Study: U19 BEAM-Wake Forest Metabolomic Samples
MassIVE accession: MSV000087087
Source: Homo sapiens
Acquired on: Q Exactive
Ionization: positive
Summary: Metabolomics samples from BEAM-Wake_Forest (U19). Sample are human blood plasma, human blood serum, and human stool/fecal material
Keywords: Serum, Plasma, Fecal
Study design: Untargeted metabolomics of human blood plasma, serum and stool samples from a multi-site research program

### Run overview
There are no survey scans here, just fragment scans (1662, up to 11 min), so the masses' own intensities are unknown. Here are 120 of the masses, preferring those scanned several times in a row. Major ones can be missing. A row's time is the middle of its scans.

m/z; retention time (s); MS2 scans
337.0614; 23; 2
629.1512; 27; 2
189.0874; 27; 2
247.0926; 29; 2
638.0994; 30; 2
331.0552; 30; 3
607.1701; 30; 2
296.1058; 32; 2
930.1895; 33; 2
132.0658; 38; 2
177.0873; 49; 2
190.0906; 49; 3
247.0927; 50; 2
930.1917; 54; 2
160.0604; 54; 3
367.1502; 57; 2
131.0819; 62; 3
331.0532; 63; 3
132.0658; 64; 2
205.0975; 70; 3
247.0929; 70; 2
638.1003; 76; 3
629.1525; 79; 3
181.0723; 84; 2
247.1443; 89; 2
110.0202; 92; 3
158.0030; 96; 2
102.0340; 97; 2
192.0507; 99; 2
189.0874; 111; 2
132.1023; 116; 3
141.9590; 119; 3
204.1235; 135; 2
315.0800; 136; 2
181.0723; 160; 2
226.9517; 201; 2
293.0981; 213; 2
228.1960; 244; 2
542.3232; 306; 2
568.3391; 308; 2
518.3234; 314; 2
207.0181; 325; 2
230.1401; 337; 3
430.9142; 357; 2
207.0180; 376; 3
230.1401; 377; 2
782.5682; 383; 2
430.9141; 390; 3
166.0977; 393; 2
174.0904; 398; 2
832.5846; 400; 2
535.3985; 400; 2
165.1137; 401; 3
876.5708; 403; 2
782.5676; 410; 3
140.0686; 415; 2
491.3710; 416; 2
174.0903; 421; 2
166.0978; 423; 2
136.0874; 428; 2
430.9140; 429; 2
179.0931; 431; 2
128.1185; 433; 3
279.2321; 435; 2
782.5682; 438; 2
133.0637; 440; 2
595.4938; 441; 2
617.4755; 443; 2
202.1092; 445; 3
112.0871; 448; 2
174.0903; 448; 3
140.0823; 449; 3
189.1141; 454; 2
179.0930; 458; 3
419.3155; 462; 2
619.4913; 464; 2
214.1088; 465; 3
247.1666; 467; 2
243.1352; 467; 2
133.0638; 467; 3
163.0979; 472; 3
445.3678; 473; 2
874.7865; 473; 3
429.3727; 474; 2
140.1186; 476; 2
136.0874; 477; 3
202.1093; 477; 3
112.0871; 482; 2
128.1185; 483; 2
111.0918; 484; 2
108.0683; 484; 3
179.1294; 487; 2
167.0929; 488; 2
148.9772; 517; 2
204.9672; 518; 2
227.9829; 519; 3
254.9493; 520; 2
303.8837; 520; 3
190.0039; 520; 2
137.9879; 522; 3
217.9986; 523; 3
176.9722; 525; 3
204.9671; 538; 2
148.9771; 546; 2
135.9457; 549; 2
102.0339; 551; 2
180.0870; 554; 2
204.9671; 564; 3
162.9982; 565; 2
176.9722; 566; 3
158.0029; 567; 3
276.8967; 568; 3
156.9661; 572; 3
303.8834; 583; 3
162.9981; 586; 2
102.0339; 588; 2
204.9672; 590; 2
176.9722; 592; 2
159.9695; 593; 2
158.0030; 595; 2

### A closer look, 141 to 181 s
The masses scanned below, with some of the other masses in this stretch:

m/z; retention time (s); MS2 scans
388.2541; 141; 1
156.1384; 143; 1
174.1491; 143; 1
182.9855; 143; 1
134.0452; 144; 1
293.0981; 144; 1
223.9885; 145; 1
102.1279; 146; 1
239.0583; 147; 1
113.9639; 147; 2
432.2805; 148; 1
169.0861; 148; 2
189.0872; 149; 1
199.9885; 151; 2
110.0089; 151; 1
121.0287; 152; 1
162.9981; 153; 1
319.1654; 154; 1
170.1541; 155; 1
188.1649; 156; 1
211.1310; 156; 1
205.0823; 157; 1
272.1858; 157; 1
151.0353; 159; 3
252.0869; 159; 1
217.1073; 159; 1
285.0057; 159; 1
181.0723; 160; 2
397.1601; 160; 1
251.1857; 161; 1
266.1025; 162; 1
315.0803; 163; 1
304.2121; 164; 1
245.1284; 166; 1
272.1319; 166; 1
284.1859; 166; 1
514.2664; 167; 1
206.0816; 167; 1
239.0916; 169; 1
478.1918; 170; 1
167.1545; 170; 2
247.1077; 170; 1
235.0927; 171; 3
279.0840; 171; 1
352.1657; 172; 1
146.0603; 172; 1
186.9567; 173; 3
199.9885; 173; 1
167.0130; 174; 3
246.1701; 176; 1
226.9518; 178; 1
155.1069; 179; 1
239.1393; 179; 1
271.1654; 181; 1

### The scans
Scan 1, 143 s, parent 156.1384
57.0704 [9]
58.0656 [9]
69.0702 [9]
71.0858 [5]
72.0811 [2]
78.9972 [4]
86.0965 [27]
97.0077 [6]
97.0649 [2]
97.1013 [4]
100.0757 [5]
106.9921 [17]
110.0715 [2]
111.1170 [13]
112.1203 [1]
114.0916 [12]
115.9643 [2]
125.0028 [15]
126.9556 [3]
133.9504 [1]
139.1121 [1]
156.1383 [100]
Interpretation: A weak lead: FA 9:1 amide, C9H17NO, [M+H]+. Estimated probability 0.62.
Peak assignments:
- m/z 57.0704 C4H9+ loss of C5H9NO
- m/z 58.0656 C3H8N+ loss of C6H10O
- m/z 69.0702 C5H9+ loss of C4H9NO
- m/z 71.0858 C5H11+ loss of C4H7NO
- m/z 72.0811 C4H10N+ loss of C5H8O
- m/z 86.0965 C5H12N+ loss of C4H6O
- m/z 97.0649 C6H9O+ loss of C3H9N
- m/z 97.1013 C7H13+ loss of C2H5NO
- m/z 100.0757 C5H10NO+ loss of C4H8
- m/z 111.1170 C8H15+ loss of CH3NO
- m/z 114.0916 C6H12NO+ loss of C3H6
- m/z 139.1121 C9H15O+ loss of NH3
- m/z 156.1383 C9H18NO+ precursor

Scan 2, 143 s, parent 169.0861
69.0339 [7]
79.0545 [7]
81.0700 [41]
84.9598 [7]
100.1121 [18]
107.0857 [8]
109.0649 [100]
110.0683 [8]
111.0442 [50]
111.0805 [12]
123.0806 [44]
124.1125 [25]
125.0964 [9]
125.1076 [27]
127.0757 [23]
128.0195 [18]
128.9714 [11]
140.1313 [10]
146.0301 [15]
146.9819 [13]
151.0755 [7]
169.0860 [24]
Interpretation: Ion C9H13O3+, likely [M+H]+ of C9H12O3; structure open. Estimated probability 0.87.
Peak assignments:
- m/z 69.0339 C4H5O+
- m/z 79.0545 C6H7+ loss of C3H6O3
- m/z 81.0700 C6H9+ loss of C3H4O3
- m/z 107.0857 C8H11+ loss of CH2O3
- m/z 109.0649 C7H9O+ loss of C2H4O2
- m/z 111.0442 C6H7O2+ loss of C3H6O
- m/z 111.0805 C7H11O+ loss of C2H2O2
- m/z 123.0806 C8H11O+ loss of CH2O2
- m/z 125.0964 C8H13O+ loss of CO2
- m/z 127.0757 C7H11O2+ loss of C2H2O
- m/z 151.0755 C9H11O2+ loss of H2O
- m/z 169.0860 C9H13O3+ precursor

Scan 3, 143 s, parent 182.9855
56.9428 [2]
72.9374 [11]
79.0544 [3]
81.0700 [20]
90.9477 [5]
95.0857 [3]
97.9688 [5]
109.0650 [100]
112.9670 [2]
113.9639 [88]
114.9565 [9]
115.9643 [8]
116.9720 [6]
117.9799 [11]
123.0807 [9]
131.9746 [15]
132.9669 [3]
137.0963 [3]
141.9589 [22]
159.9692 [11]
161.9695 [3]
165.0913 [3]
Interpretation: Reads as iron adduct ion (FeC5H7N2O2+). Estimated probability 0.72.

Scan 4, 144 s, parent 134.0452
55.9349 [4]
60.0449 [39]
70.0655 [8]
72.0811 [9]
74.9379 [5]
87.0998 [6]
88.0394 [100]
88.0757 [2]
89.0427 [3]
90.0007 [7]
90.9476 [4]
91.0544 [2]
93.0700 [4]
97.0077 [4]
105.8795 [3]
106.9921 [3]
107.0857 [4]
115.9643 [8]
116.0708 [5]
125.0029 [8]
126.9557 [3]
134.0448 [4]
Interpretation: Likely Iminodiacetic acid, O=C(O)CNCC(=O)O (C4H7NO4, [M+H]+). Estimated probability 0.81.
Peak assignments:
- m/z 60.0449 C2H6NO+ loss of C2H2O3
- m/z 88.0394 C3H6NO2+ loss of CH2O2
- m/z 134.0448 C4H8NO4+ precursor
Ranked candidates for C4H7NO4 [M+H]+:
- Iminodiacetic acid, O=C(O)CNCC(=O)O: 0.81
- none of these: 0.19

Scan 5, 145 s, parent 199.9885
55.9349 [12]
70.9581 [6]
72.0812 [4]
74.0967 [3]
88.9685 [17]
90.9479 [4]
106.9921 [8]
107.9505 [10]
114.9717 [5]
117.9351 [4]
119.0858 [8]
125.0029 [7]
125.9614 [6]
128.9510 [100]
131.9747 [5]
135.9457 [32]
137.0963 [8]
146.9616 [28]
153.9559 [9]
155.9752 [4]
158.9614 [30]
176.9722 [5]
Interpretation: Reads as inorganic or metal-containing ion. Estimated probability 0.80.

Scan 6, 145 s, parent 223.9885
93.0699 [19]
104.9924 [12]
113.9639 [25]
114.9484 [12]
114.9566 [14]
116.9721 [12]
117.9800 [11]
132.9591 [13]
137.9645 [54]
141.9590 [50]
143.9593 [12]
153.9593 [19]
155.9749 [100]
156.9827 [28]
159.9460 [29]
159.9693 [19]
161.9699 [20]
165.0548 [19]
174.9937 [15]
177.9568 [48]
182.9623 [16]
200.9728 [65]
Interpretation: Reads as inorganic or metal-containing ion. Estimated probability 0.80.

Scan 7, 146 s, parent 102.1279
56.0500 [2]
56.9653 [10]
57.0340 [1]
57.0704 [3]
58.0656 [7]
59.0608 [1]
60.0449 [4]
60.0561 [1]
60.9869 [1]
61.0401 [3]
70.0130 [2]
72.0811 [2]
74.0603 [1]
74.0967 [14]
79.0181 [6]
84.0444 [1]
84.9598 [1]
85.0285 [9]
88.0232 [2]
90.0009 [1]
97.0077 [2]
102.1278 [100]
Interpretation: Ion C6H16N+, likely [M+H]+ of C6H15N; structure open.

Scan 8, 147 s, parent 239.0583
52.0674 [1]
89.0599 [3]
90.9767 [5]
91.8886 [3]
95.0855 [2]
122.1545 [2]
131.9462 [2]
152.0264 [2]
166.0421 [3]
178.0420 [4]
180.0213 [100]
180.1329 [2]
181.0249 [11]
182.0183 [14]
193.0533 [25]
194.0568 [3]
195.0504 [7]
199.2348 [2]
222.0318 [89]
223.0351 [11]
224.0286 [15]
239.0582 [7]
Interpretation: Ion C11H12ClN2O2+, likely [M+H]+ of C11H11ClN2O2; structure open. Estimated probability 1.00.
Peak assignments:
- m/z 180.0213 C9H7ClNO+ loss of C2H5NO
- m/z 193.0533 C10H10ClN2+ loss of CH2O2
- m/z 222.0318 C11H9ClNO2+ loss of NH3
- m/z 239.0582 C11H12ClN2O2+ precursor
Ranked candidates for C11H11ClN2O2 [M+H]+:
- NC(Cc1c[nH]c2cc(Cl)ccc12)C(=O)O: 0.27
- NC(Cc1c[nH]c2c(Cl)cccc12)C(=O)O: 0.10
- 2-amino-3-(4-chloro-1H-indol-3-yl)propanoic acid, NC(Cc1c[nH]c2cccc(Cl)c12)C(=O)O: 0.06
- 5-chloro-dl-tryptophan, NC(Cc1c[nH]c2ccc(Cl)cc12)C(=O)O: 0.05
- none of these: 0.52

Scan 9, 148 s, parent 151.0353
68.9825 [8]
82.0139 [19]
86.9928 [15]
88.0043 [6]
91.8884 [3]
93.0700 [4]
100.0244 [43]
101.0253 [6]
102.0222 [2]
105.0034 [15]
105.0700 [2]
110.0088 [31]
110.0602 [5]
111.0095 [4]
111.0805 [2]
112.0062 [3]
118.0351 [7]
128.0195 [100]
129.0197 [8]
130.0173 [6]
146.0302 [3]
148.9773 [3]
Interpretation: Reads as magnesium adduct ion (MgC5H7N2O2+). Estimated probability 0.79.

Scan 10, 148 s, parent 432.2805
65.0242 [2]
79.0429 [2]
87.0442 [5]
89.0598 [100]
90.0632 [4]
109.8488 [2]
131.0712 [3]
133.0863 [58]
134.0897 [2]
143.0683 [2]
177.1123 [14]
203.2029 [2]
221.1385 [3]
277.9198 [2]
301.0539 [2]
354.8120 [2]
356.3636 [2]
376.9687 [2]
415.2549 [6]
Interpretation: Likely Nonaethylene glycol, OCCOCCOCCOCCOCCOCCOCCOCCOCCO (C18H38O10, [M+NH4]+). Estimated probability 0.87.
Peak assignments:
- m/z 87.0442 C4H7O2+
- m/z 89.0598 C4H9O2+ (*CCOCCO)
- m/z 133.0863 C6H13O3+ (*CCOCCOCCO)
- m/z 177.1123 C8H17O4+ (*CCOCCOCCOCCO)
- m/z 415.2549 C18H39O10+ loss of NH3
Ranked candidates for C18H38O10 [M+NH4]+:
- Nonaethylene glycol, OCCOCCOCCOCCOCCOCCOCCOCCOCCO: 0.87
- none of these: 0.13

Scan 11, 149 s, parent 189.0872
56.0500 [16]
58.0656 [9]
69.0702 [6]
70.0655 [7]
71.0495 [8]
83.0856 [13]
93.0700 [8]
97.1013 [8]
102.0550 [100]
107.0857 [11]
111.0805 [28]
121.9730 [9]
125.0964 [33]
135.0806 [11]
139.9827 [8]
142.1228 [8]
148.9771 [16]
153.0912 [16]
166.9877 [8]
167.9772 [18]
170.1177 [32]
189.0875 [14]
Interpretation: Composition C7H13N2O4+; not identified further. A better scan would help confirm this.

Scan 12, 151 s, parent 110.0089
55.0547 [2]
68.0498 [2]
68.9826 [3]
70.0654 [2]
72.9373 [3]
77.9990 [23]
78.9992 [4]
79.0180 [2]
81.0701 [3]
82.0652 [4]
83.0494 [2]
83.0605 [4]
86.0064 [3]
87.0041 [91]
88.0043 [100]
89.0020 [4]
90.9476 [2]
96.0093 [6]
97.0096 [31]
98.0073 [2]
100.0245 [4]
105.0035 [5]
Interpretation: Reads as magnesium adduct ion (MgC3H4NO2+). A better scan would help confirm this. Estimated probability 0.92.

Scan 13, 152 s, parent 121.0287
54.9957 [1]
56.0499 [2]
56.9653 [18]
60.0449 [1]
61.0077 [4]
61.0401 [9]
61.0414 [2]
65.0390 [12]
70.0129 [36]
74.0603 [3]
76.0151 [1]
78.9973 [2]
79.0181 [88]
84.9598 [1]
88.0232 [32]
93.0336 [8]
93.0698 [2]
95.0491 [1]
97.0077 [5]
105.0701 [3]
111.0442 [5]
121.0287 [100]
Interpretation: Tentatively Salicylic acid, O=C(O)c1ccccc1O (C7H6O3, [M+H-H2O]+). Estimated probability 0.52.
Peak assignments:
- m/z 65.0390 C5H5+ loss of C2O2
- m/z 79.0181 C5H3O+ loss of C2H2O
- m/z 93.0336 C6H5O+ loss of CO
- m/z 121.0287 C7H5O2+ precursor
Ranked candidates for C7H6O3 [M+H-H2O]+:
- Salicylic acid, O=C(O)c1ccccc1O: 0.52
- none of these: 0.48

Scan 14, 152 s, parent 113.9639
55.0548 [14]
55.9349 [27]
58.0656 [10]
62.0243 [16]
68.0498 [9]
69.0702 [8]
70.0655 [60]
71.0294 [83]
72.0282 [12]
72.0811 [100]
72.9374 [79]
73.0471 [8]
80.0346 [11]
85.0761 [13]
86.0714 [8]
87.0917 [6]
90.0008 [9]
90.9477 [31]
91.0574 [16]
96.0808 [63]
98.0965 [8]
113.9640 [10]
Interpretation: Reads as iron adduct ion (FeC2H4NO+). A better scan would help confirm this. Estimated probability 0.95.

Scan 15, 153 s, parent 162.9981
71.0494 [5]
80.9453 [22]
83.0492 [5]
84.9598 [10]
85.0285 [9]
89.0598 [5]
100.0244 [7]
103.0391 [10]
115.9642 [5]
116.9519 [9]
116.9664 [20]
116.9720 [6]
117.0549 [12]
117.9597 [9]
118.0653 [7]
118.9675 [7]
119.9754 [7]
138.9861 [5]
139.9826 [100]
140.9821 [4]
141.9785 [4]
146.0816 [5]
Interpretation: Reads as inorganic or metal-containing ion. A better scan would help confirm this. Estimated probability 0.78.

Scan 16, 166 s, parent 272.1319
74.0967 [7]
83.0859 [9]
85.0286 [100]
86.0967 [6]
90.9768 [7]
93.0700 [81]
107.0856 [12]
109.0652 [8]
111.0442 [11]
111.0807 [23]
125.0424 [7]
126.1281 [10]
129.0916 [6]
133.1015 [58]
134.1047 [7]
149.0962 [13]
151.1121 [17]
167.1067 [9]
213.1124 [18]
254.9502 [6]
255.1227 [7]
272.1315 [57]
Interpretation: Composition C13H22NO3S+; not identified further. Estimated probability 0.93.
Peak assignments:
- m/z 74.0967 C4H12N+
- m/z 83.0859 C6H11+
- m/z 85.0286 C4H5O2+
- m/z 86.0967 C5H12N+
- m/z 93.0700 C7H9+
- m/z 107.0856 C8H11+
- m/z 109.0652 C7H9O+
- m/z 111.0442 C6H7O2+
- m/z 111.0807 C7H11O+
- m/z 125.0424 C7H9S+
- m/z 126.1281 C8H16N+
- m/z 129.0916 C7H13O2+
- m/z 133.1015 C10H13+
- m/z 149.0962 C10H13O+
- m/z 151.1121 C10H15O+
- m/z 167.1067 C10H15O2+
- m/z 272.1315 C13H22NO3S+ precursor

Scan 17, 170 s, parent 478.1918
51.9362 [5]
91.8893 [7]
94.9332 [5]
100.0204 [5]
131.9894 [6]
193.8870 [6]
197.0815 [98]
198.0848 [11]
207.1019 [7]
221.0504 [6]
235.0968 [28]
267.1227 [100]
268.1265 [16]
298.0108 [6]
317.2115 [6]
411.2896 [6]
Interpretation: Ion C20H32NO12+, likely [M+NH4]+ of C20H28O12; structure open. A better scan would help confirm this. Estimated probability 0.88.
Peak assignments:
- m/z 197.0815 C10H13O4+
- m/z 207.1019 C12H15O3+
- m/z 235.0968 C13H15O4+
- m/z 267.1227 C14H19O5+

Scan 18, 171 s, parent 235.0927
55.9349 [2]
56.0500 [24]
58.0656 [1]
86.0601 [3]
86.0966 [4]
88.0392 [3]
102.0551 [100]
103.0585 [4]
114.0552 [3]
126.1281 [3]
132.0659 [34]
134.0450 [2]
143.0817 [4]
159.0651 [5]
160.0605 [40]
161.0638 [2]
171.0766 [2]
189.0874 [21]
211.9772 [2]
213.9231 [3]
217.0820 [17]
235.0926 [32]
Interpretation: Likely Ethylenediaminetriacetic acid, O=C(O)CNCCN(CC(=O)O)CC(=O)O (C8H14N2O6, [M+H]+). Estimated probability 0.71. Class: Carboxylic acids and derivatives.
Peak assignments:
- m/z 56.0500 C3H6N+
- m/z 102.0551 C4H8NO2+ (*CCNCC(=O)O)
- m/z 132.0659 C5H10NO3+
- m/z 143.0817 C6H11N2O2+ loss of C2H4O4
- m/z 159.0651 C7H11O4+ loss of CH4N2O2
- m/z 160.0605 C6H10NO4+ (*CCN(CC(=O)O)CC(=O)O)
- m/z 189.0874 C7H13N2O4+ loss of CH2O2
- m/z 217.0820 C8H13N2O5+ loss of H2O
- m/z 235.0926 C8H15N2O6+ precursor
Ranked candidates for C8H14N2O6 [M+H]+:
- Ethylenediaminetriacetic acid, O=C(O)CNCCN(CC(=O)O)CC(=O)O: 0.71
- none of these: 0.29

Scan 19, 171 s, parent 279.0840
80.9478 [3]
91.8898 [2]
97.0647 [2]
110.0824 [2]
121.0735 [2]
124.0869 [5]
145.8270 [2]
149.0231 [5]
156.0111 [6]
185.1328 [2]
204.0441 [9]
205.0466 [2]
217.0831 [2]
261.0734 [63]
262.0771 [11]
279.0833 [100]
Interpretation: Best ion formula, uncertain: C12H16NaO6+. Estimated probability 0.59.
Peak assignments:
- m/z 149.0231 C8H5O3+
- m/z 261.0734 C12H14NaO5+ loss of H2O
- m/z 279.0833 C12H16NaO6+ precursor

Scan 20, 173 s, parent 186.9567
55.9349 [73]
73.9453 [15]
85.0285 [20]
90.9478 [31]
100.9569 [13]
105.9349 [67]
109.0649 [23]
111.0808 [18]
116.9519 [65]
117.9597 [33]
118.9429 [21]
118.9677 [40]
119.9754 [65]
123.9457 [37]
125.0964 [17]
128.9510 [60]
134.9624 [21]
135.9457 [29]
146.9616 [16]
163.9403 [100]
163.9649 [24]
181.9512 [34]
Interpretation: Reads as inorganic or metal-containing ion. Estimated probability 0.80.

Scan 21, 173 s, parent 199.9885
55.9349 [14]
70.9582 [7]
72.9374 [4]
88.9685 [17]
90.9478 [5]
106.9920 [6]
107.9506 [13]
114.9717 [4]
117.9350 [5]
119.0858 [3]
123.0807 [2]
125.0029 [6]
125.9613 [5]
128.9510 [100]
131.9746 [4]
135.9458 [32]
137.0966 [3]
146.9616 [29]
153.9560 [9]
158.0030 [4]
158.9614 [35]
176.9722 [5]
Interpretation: Reads as inorganic or metal-containing ion. Estimated probability 0.80.

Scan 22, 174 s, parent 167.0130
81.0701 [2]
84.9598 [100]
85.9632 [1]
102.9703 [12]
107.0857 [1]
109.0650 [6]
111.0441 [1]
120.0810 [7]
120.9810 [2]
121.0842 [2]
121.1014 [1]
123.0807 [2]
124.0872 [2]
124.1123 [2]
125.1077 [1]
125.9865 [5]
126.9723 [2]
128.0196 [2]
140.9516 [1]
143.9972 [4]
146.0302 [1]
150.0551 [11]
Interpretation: Reads as calcium adduct ion (CaC5H7N2O2+). Estimated probability 0.86.

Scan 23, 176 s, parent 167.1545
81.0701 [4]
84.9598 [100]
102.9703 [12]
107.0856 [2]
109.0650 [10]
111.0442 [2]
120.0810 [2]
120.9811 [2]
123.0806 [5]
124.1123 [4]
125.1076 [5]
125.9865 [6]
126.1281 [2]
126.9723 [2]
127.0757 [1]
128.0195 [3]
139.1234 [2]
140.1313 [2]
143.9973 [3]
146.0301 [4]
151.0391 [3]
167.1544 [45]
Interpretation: Best ion formula, uncertain: C10H19N2+. The call may need more than this one scan. Much of the strong signal is not assigned to this ion.

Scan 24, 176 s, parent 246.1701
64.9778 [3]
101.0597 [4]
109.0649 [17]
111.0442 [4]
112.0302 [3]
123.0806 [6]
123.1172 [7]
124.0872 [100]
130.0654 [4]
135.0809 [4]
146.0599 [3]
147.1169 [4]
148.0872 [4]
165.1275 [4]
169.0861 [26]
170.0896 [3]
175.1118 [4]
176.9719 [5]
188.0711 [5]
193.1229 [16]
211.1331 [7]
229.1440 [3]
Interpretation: Ion C12H24NO4+, likely [M+NH4]+ of C12H20O4; structure open.

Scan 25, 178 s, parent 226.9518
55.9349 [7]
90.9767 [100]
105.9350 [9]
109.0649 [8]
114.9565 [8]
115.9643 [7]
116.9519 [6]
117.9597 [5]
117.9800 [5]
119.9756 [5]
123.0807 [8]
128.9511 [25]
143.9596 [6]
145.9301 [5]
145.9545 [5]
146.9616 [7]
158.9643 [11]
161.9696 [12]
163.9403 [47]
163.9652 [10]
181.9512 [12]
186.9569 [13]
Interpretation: Reads as salt cluster ion. Estimated probability 0.80.

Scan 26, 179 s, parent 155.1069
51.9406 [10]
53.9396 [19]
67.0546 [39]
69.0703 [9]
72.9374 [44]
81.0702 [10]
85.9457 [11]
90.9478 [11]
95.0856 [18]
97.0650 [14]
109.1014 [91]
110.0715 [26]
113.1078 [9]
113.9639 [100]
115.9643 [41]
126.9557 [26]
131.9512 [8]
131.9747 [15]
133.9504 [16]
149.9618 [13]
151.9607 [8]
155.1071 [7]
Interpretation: Ion C9H15O2+, likely [M+H]+ of C9H14O2; structure open. Much of the strong signal is not assigned to this ion.

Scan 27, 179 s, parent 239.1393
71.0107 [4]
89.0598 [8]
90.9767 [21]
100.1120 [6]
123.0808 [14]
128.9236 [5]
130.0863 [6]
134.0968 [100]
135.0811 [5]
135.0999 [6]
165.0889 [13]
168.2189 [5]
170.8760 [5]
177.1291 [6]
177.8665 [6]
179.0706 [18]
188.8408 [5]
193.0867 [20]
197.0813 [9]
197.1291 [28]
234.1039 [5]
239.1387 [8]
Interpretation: Best ion formula, uncertain: C12H19N2O3+. Estimated probability 0.66.
Peak assignments:
- m/z 100.1120 C6H14N+
- m/z 123.0808 C8H11O+
- m/z 130.0863 C6H12NO2+
- m/z 134.0968 C9H12N+
- m/z 135.0811 C9H11O+
- m/z 179.0706 C10H11O3+ loss of C2H8N2
- m/z 193.0867 C11H13O3+ loss of CH6N2
- m/z 197.1291 C10H17N2O2+ loss of C2H2O
- m/z 239.1387 C12H19N2O3+ precursor

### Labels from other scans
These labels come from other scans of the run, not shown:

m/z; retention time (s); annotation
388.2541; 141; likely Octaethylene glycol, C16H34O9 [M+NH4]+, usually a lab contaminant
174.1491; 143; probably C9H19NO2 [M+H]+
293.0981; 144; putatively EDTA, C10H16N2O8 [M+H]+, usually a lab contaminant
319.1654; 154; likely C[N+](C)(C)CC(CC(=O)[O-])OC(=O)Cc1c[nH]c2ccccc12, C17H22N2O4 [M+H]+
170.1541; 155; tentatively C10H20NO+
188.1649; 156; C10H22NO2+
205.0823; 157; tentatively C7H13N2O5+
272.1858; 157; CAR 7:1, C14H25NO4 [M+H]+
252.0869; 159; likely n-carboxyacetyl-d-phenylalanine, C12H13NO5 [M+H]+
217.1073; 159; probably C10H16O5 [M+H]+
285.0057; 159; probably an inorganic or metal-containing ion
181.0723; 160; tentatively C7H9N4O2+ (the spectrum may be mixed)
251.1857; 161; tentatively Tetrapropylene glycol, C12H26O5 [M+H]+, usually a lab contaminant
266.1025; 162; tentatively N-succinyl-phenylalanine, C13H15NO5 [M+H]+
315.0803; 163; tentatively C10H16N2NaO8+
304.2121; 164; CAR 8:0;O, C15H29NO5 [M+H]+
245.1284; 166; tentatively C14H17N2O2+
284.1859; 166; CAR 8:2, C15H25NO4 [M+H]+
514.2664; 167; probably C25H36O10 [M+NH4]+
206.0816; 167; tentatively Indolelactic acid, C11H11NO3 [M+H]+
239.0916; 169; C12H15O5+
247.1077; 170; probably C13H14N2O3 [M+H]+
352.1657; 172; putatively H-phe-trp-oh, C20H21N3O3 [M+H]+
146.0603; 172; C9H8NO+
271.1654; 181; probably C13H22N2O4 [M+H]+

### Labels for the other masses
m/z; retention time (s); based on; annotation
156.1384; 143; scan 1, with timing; tentatively FA 9:1 amide, C9H17NO [M+H]+, though it may just be [M+H-H2O]+ of the molecule that gives 174.1491 (C9H19NO2)
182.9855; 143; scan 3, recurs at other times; probably an iron adduct ion (perhaps background, or a peak's tail)
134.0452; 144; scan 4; likely Iminodiacetic acid, C4H7NO4 [M+H]+
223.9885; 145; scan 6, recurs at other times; probably an inorganic or metal-containing ion (perhaps background, or a peak's tail)
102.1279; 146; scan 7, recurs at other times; probably C6H15N [M+H]+ (perhaps background, or a peak's tail)
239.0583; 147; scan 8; probably C11H11ClN2O2 [M+H]+
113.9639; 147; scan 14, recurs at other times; probably an iron adduct ion (perhaps background, or a peak's tail)
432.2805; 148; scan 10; likely Nonaethylene glycol, C18H38O10 [M+NH4]+, usually a lab contaminant
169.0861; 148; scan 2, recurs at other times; probably C9H12O3 [M+H]+ (perhaps background, or a peak's tail)
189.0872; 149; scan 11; probably C7H13N2O4+
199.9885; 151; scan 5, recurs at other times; probably an inorganic or metal-containing ion (perhaps background, or a peak's tail)
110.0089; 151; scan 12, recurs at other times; probably a magnesium adduct ion (perhaps background, or a peak's tail)
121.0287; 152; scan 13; tentatively Salicylic acid, C7H6O3 [M+H-H2O]+
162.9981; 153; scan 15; probably an inorganic or metal-containing ion
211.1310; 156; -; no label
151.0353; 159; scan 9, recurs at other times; probably a magnesium adduct ion (perhaps background, or a peak's tail)
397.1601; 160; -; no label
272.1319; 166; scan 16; C13H22NO3S+
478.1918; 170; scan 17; probably C20H28O12 [M+NH4]+
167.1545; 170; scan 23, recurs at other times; tentatively C10H19N2+ (the spectrum may be mixed) (perhaps background, or a peak's tail)
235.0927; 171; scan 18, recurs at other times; likely Ethylenediaminetriacetic acid, C8H14N2O6 [M+H]+ (perhaps background, or a peak's tail)
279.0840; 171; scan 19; tentatively C12H16NaO6+
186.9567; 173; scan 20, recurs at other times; probably an inorganic or metal-containing ion (perhaps background, or a peak's tail)
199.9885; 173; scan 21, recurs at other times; probably an inorganic or metal-containing ion (perhaps background, or a peak's tail)
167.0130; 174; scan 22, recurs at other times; probably a calcium adduct ion (perhaps background, or a peak's tail)
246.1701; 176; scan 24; probably C12H20O4 [M+NH4]+
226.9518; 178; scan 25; probably a salt cluster ion
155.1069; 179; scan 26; probably C9H14O2 [M+H]+ (the spectrum may be mixed)
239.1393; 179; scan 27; tentatively C12H19N2O3+